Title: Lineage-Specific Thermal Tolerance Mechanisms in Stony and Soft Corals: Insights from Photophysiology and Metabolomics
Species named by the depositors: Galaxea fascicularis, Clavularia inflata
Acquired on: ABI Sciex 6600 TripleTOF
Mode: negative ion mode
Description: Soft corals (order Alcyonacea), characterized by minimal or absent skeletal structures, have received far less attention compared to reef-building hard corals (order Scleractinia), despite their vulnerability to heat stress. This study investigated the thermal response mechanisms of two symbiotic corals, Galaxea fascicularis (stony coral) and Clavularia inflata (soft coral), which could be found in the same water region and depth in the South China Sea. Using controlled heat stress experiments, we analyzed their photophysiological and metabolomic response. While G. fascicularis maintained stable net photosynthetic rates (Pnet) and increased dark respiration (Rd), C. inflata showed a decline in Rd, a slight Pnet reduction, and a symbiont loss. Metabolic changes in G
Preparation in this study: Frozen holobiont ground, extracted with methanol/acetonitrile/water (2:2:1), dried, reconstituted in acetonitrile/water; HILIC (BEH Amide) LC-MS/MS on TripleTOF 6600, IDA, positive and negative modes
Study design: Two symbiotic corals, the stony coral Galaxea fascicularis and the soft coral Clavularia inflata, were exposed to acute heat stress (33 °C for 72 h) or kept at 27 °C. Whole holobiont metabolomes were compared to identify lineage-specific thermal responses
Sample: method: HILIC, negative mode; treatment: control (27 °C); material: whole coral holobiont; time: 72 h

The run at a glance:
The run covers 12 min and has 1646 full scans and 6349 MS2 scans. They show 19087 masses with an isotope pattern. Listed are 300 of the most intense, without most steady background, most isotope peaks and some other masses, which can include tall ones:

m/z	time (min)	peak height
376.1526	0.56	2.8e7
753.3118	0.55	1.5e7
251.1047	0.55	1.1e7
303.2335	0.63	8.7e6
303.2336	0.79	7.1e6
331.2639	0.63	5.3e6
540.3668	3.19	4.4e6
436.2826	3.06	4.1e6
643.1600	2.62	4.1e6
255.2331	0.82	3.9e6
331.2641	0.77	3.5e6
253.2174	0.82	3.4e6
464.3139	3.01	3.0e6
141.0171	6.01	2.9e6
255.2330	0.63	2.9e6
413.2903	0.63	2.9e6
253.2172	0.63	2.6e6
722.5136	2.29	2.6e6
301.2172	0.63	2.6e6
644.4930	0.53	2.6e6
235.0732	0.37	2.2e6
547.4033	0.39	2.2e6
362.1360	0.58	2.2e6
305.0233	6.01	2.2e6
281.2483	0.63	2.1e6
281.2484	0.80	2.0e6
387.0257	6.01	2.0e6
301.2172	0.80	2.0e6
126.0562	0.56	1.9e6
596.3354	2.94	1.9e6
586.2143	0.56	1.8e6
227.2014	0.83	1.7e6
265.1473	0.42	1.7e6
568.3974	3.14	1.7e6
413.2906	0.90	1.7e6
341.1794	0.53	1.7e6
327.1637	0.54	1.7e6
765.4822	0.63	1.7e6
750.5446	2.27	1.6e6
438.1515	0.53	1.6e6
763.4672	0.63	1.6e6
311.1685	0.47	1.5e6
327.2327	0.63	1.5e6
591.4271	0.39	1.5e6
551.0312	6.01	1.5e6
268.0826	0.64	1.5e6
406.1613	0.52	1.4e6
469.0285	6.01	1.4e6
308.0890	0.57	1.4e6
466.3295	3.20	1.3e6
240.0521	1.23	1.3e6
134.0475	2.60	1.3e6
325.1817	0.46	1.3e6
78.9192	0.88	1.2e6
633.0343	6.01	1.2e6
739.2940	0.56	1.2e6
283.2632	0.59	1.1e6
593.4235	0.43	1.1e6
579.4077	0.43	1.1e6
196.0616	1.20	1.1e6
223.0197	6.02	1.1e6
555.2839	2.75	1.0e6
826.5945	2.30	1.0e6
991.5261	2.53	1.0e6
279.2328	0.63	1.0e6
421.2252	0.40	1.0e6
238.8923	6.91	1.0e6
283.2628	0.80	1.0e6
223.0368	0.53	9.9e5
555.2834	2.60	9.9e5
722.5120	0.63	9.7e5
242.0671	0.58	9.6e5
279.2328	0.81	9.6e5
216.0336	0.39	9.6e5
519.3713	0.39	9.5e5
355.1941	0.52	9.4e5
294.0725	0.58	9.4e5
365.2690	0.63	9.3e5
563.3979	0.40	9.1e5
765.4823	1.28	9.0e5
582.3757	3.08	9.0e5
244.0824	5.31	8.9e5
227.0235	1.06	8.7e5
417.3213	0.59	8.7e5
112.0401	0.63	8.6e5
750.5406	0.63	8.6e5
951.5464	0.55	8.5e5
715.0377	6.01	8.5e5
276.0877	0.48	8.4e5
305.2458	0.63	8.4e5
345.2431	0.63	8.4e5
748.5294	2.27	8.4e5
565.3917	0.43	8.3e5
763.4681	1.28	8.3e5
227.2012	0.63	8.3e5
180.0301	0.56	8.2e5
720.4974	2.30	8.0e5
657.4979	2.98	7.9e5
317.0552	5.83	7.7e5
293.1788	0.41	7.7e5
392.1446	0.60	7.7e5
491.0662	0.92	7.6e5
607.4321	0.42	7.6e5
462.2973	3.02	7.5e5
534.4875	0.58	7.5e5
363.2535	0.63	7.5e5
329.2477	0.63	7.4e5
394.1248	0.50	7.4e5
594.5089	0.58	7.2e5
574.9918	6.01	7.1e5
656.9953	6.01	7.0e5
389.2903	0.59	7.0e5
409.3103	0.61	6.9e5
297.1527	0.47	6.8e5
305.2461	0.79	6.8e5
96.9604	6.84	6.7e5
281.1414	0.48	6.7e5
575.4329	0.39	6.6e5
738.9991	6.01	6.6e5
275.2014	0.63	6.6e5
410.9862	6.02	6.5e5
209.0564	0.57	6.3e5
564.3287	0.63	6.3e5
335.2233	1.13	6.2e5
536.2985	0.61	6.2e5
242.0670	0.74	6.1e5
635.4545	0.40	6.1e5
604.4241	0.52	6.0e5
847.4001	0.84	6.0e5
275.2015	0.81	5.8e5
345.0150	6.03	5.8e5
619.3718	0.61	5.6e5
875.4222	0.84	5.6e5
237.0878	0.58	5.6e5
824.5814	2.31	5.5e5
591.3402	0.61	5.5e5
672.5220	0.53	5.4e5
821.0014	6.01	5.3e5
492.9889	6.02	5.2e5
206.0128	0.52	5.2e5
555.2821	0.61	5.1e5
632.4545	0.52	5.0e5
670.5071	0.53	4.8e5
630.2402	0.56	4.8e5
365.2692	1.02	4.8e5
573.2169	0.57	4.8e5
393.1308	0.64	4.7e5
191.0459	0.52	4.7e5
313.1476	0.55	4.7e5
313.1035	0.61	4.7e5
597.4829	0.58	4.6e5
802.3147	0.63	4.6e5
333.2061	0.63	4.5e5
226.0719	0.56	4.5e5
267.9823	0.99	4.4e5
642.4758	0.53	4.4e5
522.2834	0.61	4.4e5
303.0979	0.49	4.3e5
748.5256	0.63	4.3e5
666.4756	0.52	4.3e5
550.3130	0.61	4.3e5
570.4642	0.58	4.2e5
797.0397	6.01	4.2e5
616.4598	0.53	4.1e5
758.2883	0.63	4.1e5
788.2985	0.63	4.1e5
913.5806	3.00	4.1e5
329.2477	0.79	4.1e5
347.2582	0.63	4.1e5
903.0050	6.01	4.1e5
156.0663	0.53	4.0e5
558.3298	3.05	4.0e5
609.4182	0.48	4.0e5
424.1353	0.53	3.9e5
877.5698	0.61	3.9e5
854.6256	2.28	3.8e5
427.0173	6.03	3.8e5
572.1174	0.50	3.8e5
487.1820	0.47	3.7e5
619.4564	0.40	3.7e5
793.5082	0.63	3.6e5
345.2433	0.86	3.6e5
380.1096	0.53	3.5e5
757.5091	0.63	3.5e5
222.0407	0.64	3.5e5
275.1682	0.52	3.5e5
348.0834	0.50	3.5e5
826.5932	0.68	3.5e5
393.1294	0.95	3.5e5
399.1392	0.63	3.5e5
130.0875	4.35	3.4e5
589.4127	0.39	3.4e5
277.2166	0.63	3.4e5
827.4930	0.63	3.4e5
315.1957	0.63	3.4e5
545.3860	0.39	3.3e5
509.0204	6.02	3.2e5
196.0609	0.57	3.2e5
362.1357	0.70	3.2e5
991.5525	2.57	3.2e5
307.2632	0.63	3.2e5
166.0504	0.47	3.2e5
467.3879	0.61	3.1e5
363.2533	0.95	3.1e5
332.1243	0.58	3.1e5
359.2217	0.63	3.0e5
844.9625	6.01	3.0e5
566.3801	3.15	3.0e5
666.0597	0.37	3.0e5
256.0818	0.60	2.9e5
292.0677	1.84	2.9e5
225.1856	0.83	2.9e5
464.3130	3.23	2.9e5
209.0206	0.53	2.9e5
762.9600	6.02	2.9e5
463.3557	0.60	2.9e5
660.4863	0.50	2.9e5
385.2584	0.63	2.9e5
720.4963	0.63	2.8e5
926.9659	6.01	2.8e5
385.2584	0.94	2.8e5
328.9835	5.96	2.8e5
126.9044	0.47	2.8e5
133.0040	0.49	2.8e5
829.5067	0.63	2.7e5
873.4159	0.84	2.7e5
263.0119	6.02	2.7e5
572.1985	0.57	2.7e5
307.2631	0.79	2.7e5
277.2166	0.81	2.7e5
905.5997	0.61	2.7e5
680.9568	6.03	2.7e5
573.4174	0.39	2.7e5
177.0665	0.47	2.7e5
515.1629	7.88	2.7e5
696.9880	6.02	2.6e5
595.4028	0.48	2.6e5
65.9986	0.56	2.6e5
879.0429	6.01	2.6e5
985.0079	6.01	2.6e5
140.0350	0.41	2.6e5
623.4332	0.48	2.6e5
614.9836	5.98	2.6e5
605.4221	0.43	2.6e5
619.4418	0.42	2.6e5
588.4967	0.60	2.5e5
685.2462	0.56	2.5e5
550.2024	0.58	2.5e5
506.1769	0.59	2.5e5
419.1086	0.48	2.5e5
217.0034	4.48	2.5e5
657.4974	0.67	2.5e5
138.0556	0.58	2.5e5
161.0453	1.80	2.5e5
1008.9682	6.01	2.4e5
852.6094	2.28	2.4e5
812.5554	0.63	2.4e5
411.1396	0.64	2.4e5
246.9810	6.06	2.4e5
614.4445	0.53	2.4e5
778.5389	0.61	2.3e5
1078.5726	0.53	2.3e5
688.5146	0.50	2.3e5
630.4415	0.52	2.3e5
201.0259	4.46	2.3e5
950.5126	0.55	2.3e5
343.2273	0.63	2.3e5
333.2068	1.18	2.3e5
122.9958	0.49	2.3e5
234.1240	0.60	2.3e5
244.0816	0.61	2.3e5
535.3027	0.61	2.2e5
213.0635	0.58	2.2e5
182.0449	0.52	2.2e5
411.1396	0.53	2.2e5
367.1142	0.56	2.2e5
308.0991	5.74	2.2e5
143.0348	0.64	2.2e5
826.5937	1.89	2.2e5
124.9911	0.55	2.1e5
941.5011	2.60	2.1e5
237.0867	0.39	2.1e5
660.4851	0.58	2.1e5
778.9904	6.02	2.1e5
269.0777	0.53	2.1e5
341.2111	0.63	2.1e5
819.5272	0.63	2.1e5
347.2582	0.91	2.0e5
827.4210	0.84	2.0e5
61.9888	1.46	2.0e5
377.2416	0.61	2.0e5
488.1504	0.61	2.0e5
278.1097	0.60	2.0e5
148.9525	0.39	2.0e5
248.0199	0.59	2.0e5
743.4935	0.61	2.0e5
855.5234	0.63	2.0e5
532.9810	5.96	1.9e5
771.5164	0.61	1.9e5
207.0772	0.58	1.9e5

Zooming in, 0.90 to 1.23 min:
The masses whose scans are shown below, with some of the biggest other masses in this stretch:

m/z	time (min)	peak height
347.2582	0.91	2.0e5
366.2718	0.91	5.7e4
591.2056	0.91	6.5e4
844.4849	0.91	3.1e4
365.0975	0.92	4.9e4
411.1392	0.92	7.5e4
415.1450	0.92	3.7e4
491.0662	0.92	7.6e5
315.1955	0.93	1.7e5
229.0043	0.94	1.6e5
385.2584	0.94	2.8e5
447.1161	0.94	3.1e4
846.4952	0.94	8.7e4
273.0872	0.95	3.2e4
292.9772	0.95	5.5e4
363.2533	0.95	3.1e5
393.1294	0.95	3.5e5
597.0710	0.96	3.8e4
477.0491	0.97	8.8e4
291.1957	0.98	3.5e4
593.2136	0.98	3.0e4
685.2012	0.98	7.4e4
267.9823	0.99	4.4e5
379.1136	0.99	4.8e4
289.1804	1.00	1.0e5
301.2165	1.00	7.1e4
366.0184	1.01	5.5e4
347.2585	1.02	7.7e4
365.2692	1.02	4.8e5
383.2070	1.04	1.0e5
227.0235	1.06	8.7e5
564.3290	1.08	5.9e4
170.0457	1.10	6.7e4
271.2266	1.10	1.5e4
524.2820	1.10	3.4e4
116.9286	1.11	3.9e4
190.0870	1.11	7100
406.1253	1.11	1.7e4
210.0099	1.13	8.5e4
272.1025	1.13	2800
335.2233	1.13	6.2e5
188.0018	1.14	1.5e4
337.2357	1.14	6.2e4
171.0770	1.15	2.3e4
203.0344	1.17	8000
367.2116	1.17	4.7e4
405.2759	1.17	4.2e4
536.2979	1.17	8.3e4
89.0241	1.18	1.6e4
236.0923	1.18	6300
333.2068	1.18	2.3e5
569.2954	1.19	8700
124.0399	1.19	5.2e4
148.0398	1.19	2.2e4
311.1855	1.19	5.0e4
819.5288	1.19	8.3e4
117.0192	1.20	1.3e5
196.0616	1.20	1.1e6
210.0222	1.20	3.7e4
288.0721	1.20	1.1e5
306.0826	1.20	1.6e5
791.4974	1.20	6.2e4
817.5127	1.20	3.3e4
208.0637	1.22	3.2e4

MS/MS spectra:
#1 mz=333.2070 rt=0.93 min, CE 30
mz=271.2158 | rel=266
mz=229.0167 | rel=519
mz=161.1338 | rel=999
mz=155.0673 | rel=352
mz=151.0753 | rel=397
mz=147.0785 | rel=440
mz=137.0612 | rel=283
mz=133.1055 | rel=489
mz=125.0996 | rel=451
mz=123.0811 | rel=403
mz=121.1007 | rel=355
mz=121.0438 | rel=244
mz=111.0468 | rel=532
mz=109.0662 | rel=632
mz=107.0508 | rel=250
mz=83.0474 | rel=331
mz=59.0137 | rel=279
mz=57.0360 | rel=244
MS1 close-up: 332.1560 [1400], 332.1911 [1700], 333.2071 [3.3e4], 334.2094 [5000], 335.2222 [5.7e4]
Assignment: The ion is C20H29O4-. Some main peaks are unassigned, so the spectrum may be mixed.

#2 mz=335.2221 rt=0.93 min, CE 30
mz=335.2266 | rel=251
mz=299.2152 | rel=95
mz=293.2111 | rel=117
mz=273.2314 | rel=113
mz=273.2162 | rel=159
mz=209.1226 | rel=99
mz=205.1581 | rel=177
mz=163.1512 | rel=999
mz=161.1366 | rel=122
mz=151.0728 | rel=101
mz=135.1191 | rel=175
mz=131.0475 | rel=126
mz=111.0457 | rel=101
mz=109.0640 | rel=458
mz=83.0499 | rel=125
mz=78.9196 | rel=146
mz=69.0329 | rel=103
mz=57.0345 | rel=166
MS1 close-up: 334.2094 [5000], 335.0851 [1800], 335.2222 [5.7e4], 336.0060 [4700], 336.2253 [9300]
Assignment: Best ion formula, uncertain: C20H31O4-. Some main peaks are unassigned, so the spectrum may be mixed.

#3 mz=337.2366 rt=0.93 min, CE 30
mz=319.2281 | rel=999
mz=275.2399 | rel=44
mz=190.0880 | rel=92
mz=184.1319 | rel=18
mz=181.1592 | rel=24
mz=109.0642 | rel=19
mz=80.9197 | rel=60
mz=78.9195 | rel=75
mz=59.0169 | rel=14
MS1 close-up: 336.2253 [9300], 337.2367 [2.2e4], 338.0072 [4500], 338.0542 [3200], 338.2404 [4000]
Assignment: Likely formula C20H34O4 ([M-H]-, ion C20H33O4-). This scan alone may not settle the call.
Peaks: 319.2281 = C20H31O3-; 275.2399 = C19H31O-

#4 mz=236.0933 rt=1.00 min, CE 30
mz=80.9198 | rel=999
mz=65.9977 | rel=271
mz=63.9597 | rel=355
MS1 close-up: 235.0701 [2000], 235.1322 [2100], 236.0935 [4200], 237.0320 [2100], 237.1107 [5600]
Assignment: Best ion formula, uncertain: C12H14NO4-. Another ion of the same compound would help confirm this. Some main peaks are unassigned, so the spectrum may be mixed.

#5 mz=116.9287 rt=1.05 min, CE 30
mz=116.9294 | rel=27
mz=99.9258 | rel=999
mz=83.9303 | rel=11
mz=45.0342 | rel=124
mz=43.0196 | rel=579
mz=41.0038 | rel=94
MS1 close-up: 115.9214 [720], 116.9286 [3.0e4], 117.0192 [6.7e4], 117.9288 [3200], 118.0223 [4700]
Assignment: No confident formula. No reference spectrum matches. The spectrum may be mixed.

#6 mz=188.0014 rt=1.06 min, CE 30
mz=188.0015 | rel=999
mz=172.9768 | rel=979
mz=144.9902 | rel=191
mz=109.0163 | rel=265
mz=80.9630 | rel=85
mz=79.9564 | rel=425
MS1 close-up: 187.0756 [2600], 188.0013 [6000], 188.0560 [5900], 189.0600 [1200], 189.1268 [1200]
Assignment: Likely formula C6H7NO4S ([M-H]-, ion C6H6NO4S-).
Chance of each structure for C6H7NO4S [M-H]-: 5-methoxypyridine-3-sulfonic acid, COc1cncc(S(=O)(=O)O)c1 (0.22); 6-methoxypyridine-3-sulfonic acid, COc1ccc(S(=O)(=O)O)cn1 (0.17); other (0.61)

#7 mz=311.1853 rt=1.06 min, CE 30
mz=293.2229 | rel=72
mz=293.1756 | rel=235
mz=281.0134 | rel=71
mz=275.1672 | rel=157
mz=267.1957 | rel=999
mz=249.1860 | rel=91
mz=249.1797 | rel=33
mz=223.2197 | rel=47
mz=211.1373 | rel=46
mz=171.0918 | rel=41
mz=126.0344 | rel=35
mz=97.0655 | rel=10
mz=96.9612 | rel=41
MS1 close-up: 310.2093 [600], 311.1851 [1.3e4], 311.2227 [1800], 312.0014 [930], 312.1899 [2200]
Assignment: Likely formula C17H28O5 ([M-H]-, ion C17H27O5-).
Chance of each structure for C17H28O5 [M-H]-: 11-(2-hydroxy-3,4-dimethyl-5-oxofuran-2-yl)undecanoic acid, CC1=C(C)C(O)(CCCCCCCCCCC(=O)O)OC1=O (0.35); other (0.65)
Peaks: 293.1756 = C17H25O4-; 275.1672 = C17H23O3-; 267.1957 = C16H27O3-; 249.1860 = C16H25O2-

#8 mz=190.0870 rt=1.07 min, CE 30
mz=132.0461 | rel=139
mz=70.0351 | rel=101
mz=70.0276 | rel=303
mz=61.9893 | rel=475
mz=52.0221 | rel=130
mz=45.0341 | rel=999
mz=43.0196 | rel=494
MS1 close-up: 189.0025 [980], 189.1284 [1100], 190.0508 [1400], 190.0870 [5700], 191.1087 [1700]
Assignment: Small ions: 45.0341 C2H5O-, 43.0196 C2H3O-. No confident formula. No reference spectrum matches.

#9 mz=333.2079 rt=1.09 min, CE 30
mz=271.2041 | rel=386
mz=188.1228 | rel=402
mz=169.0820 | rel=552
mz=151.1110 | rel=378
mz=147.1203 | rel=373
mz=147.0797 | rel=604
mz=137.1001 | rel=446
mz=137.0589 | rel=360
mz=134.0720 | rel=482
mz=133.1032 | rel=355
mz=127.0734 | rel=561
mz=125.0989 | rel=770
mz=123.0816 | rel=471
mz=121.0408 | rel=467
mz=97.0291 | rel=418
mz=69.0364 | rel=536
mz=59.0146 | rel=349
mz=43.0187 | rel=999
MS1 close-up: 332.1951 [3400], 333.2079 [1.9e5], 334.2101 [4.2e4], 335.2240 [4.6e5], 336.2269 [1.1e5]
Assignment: The ion is C20H29O4-.
Peaks: 271.2041 = C19H27O-; 151.1110 = C10H15O-; 147.0797 = C10H11O-; 133.1032 = C10H13-; 123.0816 = C8H11O-; 97.0291 = C5H5O2-; 59.0146 = C2H3O2-; 43.0187 = C2H3O-

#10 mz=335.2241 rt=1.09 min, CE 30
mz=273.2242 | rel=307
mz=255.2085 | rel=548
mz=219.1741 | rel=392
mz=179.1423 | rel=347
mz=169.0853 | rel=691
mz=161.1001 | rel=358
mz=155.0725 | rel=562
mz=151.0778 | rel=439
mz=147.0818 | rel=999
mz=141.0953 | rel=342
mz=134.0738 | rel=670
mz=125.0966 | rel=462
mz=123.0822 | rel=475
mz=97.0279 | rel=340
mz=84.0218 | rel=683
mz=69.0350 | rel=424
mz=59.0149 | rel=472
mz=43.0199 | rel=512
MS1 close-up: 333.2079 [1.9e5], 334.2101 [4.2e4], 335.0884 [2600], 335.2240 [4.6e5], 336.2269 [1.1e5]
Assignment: Likely formula C20H32O4 ([M-H]-, ion C20H31O4-).
Peaks: 273.2242 = C19H29O-; 219.1741 = C15H23O-; 179.1423 = C12H19O-; 169.0853 = C9H13O3-; 155.0725 = C8H11O3-; 151.0778 = C9H11O2-; 147.0818 = C10H11O-; 125.0966 = C8H13O-; 123.0822 = C8H11O-; 97.0279 = C5H5O2-; 69.0350 = C4H5O-; 59.0149 = C2H3O2-; 43.0199 = C2H3O-

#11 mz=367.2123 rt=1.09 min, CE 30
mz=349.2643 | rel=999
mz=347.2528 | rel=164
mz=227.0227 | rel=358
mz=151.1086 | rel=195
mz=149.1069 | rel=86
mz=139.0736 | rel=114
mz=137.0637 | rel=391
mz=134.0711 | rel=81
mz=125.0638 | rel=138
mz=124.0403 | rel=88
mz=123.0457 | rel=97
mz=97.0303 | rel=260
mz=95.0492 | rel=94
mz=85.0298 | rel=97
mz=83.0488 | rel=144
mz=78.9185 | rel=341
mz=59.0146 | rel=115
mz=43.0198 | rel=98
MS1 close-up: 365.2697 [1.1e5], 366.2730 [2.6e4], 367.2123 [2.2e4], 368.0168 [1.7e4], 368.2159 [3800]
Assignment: The ion is C20H31O6-. This scan alone may not settle the call. Some main peaks are unassigned, so the spectrum may be mixed.

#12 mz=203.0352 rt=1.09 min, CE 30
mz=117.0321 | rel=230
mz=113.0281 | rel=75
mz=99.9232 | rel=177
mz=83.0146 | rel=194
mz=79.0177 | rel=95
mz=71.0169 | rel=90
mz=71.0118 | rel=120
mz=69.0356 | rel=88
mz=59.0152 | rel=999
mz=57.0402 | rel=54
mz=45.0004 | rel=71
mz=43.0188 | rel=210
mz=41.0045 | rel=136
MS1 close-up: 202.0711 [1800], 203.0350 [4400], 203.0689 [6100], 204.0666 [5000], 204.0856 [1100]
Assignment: Likely formula C11H8O4 ([M-H]-, ion C11H7O4-). The spectrum may be mixed.

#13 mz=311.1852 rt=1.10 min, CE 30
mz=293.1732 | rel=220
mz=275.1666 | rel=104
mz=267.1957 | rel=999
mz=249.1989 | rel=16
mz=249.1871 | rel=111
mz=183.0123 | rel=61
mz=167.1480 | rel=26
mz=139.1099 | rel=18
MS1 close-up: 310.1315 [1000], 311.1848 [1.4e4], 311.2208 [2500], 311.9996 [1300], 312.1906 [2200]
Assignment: Likely formula C17H28O5 ([M-H]-, ion C17H27O5-).
Chance of each structure for C17H28O5 [M-H]-: 11-(2-hydroxy-3,4-dimethyl-5-oxofuran-2-yl)undecanoic acid, CC1=C(C)C(O)(CCCCCCCCCCC(=O)O)OC1=O (0.35); other (0.65)
Peaks: 293.1732 = C17H25O4-; 275.1666 = C17H23O3-; 267.1957 = C16H27O3-; 249.1871 = C16H25O2-

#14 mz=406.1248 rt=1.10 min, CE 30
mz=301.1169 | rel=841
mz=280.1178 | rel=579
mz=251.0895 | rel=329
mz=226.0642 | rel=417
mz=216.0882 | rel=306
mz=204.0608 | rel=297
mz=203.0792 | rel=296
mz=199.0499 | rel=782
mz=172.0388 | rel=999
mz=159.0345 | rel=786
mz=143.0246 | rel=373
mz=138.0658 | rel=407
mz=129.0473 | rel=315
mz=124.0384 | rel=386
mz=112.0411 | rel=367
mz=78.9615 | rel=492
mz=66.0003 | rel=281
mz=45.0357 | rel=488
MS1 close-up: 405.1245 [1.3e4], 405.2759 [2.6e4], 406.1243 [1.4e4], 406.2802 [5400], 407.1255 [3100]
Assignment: Neutral losses: C6H12O6 to 226.0642. Small ions: 112.0411 C5H6NO2-, 45.0357 C2H5O-. No confident formula. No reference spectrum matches.

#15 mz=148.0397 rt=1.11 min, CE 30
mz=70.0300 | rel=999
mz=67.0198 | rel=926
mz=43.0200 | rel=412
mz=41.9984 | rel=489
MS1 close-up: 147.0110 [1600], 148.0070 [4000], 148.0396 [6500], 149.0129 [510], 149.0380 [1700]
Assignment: Likely formula C8H7NO2 ([M-H]-, ion C8H6NO2-).
Peaks: 67.0198 = C4H3O-; 43.0200 = C2H3O-; 41.9984 = CNO-

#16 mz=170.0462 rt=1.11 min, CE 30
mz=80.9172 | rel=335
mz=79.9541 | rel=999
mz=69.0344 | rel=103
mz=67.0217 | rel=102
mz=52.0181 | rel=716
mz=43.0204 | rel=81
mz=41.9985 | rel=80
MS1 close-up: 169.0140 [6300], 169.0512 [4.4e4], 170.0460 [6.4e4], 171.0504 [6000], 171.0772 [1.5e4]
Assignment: Best ion formula, uncertain: C7H8NO4-. Another ion of the same compound would help confirm this. Some main peaks are unassigned, so the spectrum may be mixed.

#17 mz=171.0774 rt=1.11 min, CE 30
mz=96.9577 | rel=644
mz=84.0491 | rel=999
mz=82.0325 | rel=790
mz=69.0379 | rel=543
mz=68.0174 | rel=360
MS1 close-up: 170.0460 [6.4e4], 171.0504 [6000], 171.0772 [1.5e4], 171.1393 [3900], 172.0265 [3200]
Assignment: Best ion formula, uncertain: C7H11N2O3-. Some main peaks are unassigned, so the spectrum may be mixed.

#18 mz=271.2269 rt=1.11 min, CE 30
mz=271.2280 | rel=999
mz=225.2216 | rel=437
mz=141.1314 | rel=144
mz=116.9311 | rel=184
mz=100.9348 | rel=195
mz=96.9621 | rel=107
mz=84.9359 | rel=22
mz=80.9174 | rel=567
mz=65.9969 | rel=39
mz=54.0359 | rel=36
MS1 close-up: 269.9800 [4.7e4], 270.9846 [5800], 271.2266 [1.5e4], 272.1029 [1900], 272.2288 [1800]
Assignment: The ion is C16H31O3-. This scan alone may not settle the call.

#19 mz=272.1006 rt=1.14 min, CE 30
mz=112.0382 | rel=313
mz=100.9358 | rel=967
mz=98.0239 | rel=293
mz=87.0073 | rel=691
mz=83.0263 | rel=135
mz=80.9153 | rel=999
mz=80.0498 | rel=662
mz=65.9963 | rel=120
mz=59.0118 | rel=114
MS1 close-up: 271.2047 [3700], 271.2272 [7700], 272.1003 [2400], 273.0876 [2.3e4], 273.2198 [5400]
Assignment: Small ions: 87.0073 C3H3O3-, 83.0263 C3H3N2O-. No confident formula. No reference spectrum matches. The spectrum may be mixed.

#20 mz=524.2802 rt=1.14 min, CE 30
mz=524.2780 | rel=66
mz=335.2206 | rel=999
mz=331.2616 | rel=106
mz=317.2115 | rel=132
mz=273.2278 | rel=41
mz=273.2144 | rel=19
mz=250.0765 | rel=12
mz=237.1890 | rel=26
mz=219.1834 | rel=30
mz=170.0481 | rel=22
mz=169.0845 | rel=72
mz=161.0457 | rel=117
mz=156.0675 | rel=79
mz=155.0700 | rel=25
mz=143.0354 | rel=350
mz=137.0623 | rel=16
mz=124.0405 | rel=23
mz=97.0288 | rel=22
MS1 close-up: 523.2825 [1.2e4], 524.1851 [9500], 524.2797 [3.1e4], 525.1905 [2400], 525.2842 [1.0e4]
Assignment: Candidate ion formulas, none certain: C26H42N3O6S-, score 0.10. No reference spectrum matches.

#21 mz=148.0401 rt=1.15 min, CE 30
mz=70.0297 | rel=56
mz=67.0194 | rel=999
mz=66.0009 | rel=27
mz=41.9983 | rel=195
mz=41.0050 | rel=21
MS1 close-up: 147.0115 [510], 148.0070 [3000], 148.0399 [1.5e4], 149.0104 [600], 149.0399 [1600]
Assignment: Best ion formula, uncertain: C8H6NO2-.
Peaks: 67.0194 = C4H3O-; 41.9983 = CNO-

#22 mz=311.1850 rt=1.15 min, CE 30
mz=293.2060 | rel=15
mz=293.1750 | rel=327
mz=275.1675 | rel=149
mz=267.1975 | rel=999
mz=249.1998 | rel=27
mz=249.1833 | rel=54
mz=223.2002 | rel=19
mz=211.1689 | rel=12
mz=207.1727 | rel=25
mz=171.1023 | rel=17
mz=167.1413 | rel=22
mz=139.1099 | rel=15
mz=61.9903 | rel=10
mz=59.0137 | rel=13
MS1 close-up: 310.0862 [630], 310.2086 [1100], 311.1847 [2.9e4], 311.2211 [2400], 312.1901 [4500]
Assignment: Likely formula C17H28O5 ([M-H]-, ion C17H27O5-).
Chance of each structure for C17H28O5 [M-H]-: 11-(2-hydroxy-3,4-dimethyl-5-oxofuran-2-yl)undecanoic acid, CC1=C(C)C(O)(CCCCCCCCCCC(=O)O)OC1=O (0.35); other (0.65)
Peaks: 293.1750 = C17H25O4-; 275.1675 = C17H23O3-; 267.1975 = C16H27O3-; 249.1833 = C16H25O2-

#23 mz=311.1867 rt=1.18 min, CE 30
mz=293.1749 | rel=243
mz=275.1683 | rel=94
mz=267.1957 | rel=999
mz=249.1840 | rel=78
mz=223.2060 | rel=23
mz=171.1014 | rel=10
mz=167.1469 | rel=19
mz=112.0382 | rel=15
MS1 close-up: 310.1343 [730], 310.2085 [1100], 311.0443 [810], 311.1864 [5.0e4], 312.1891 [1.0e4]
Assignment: Likely formula C17H28O5 ([M-H]-, ion C17H27O5-).
Chance of each structure for C17H28O5 [M-H]-: 11-(2-hydroxy-3,4-dimethyl-5-oxofuran-2-yl)undecanoic acid, CC1=C(C)C(O)(CCCCCCCCCCC(=O)O)OC1=O (0.35); other (0.65)
Peaks: 293.1749 = C17H25O4-; 267.1957 = C16H27O3-; 249.1840 = C16H25O2-

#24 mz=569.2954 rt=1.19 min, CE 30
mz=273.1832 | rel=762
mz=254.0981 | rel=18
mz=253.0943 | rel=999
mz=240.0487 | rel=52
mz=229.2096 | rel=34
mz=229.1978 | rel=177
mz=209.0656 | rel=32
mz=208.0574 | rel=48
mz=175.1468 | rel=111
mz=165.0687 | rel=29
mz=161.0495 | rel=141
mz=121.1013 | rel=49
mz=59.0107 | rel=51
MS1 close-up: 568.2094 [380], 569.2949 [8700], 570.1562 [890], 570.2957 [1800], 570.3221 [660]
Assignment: A weak lead: MGMG 18:5, C27H42O9, [M+CH3COO]-.
Peaks: 273.1832 = C18H25O2-; 253.0943 = C9H17O8-; 229.1978 = C17H25-; 121.1013 = C9H13-

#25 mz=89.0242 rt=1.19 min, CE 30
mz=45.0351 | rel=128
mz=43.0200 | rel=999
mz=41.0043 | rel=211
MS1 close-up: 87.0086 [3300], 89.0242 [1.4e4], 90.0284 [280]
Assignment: The ion is C3H5O3-. Likely class: Hydroxy acids and derivatives.
Peaks: 45.0351 = C2H5O-; 43.0200 = C2H3O-; 41.0043 = C2HO-

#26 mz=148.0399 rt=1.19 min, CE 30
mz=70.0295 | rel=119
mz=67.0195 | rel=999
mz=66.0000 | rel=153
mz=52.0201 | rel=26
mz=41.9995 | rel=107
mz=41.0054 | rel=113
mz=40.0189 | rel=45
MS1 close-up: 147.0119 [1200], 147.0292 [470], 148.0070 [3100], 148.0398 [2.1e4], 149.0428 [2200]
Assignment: Best ion formula, uncertain: C8H6NO2-.
Peaks: 67.0195 = C4H3O-; 66.0000 = C3NO-; 41.9995 = CNO-; 40.0189 = C2H2N-

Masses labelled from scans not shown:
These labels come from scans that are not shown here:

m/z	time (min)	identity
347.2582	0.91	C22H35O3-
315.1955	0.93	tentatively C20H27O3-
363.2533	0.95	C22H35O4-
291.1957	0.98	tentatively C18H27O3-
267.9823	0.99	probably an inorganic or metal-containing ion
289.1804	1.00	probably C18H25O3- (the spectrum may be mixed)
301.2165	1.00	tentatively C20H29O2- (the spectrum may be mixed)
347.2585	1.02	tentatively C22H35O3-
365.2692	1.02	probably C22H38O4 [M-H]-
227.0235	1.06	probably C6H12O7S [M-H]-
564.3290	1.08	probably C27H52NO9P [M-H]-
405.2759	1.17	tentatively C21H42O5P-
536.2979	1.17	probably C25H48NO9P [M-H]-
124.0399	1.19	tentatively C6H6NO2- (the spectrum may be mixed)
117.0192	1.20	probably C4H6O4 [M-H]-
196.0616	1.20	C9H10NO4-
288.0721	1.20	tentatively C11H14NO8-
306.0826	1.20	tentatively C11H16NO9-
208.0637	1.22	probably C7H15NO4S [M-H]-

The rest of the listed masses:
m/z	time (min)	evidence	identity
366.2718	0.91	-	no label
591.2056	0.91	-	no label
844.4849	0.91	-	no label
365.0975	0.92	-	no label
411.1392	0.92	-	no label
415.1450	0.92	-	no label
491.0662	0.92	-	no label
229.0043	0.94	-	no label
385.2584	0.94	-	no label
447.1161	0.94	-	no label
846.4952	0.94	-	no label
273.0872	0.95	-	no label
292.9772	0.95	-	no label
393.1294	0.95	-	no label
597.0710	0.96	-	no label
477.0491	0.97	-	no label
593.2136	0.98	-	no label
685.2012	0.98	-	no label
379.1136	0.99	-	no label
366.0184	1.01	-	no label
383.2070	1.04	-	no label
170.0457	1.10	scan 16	tentatively C7H8NO4- (the spectrum may be mixed)
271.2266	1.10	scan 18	probably C16H31O3-
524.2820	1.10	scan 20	no label
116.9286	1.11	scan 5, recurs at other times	no label (perhaps background, or a peak's tail)
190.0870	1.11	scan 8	no label
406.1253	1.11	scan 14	no label
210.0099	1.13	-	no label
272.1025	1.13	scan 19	no label
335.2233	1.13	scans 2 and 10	probably C20H32O4 [M-H]-
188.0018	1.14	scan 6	probably C6H7NO4S [M-H]-
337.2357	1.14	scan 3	probably C20H34O4 [M-H]-
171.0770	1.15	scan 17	tentatively C7H11N2O3- (the spectrum may be mixed)
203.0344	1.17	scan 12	probably C11H8O4 [M-H]- (the spectrum may be mixed)
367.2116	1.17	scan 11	probably C20H31O6- (the spectrum may be mixed)
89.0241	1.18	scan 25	C3H5O3-
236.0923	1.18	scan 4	tentatively C12H14NO4- (the spectrum may be mixed)
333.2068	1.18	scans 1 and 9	probably C20H29O4- (the spectrum may be mixed)
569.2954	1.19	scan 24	tentatively MGMG 18:5, C27H42O9 [M+CH3COO]-
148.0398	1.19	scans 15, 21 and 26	probably C8H7NO2 [M-H]-
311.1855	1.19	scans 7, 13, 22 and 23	probably C17H28O5 [M-H]-
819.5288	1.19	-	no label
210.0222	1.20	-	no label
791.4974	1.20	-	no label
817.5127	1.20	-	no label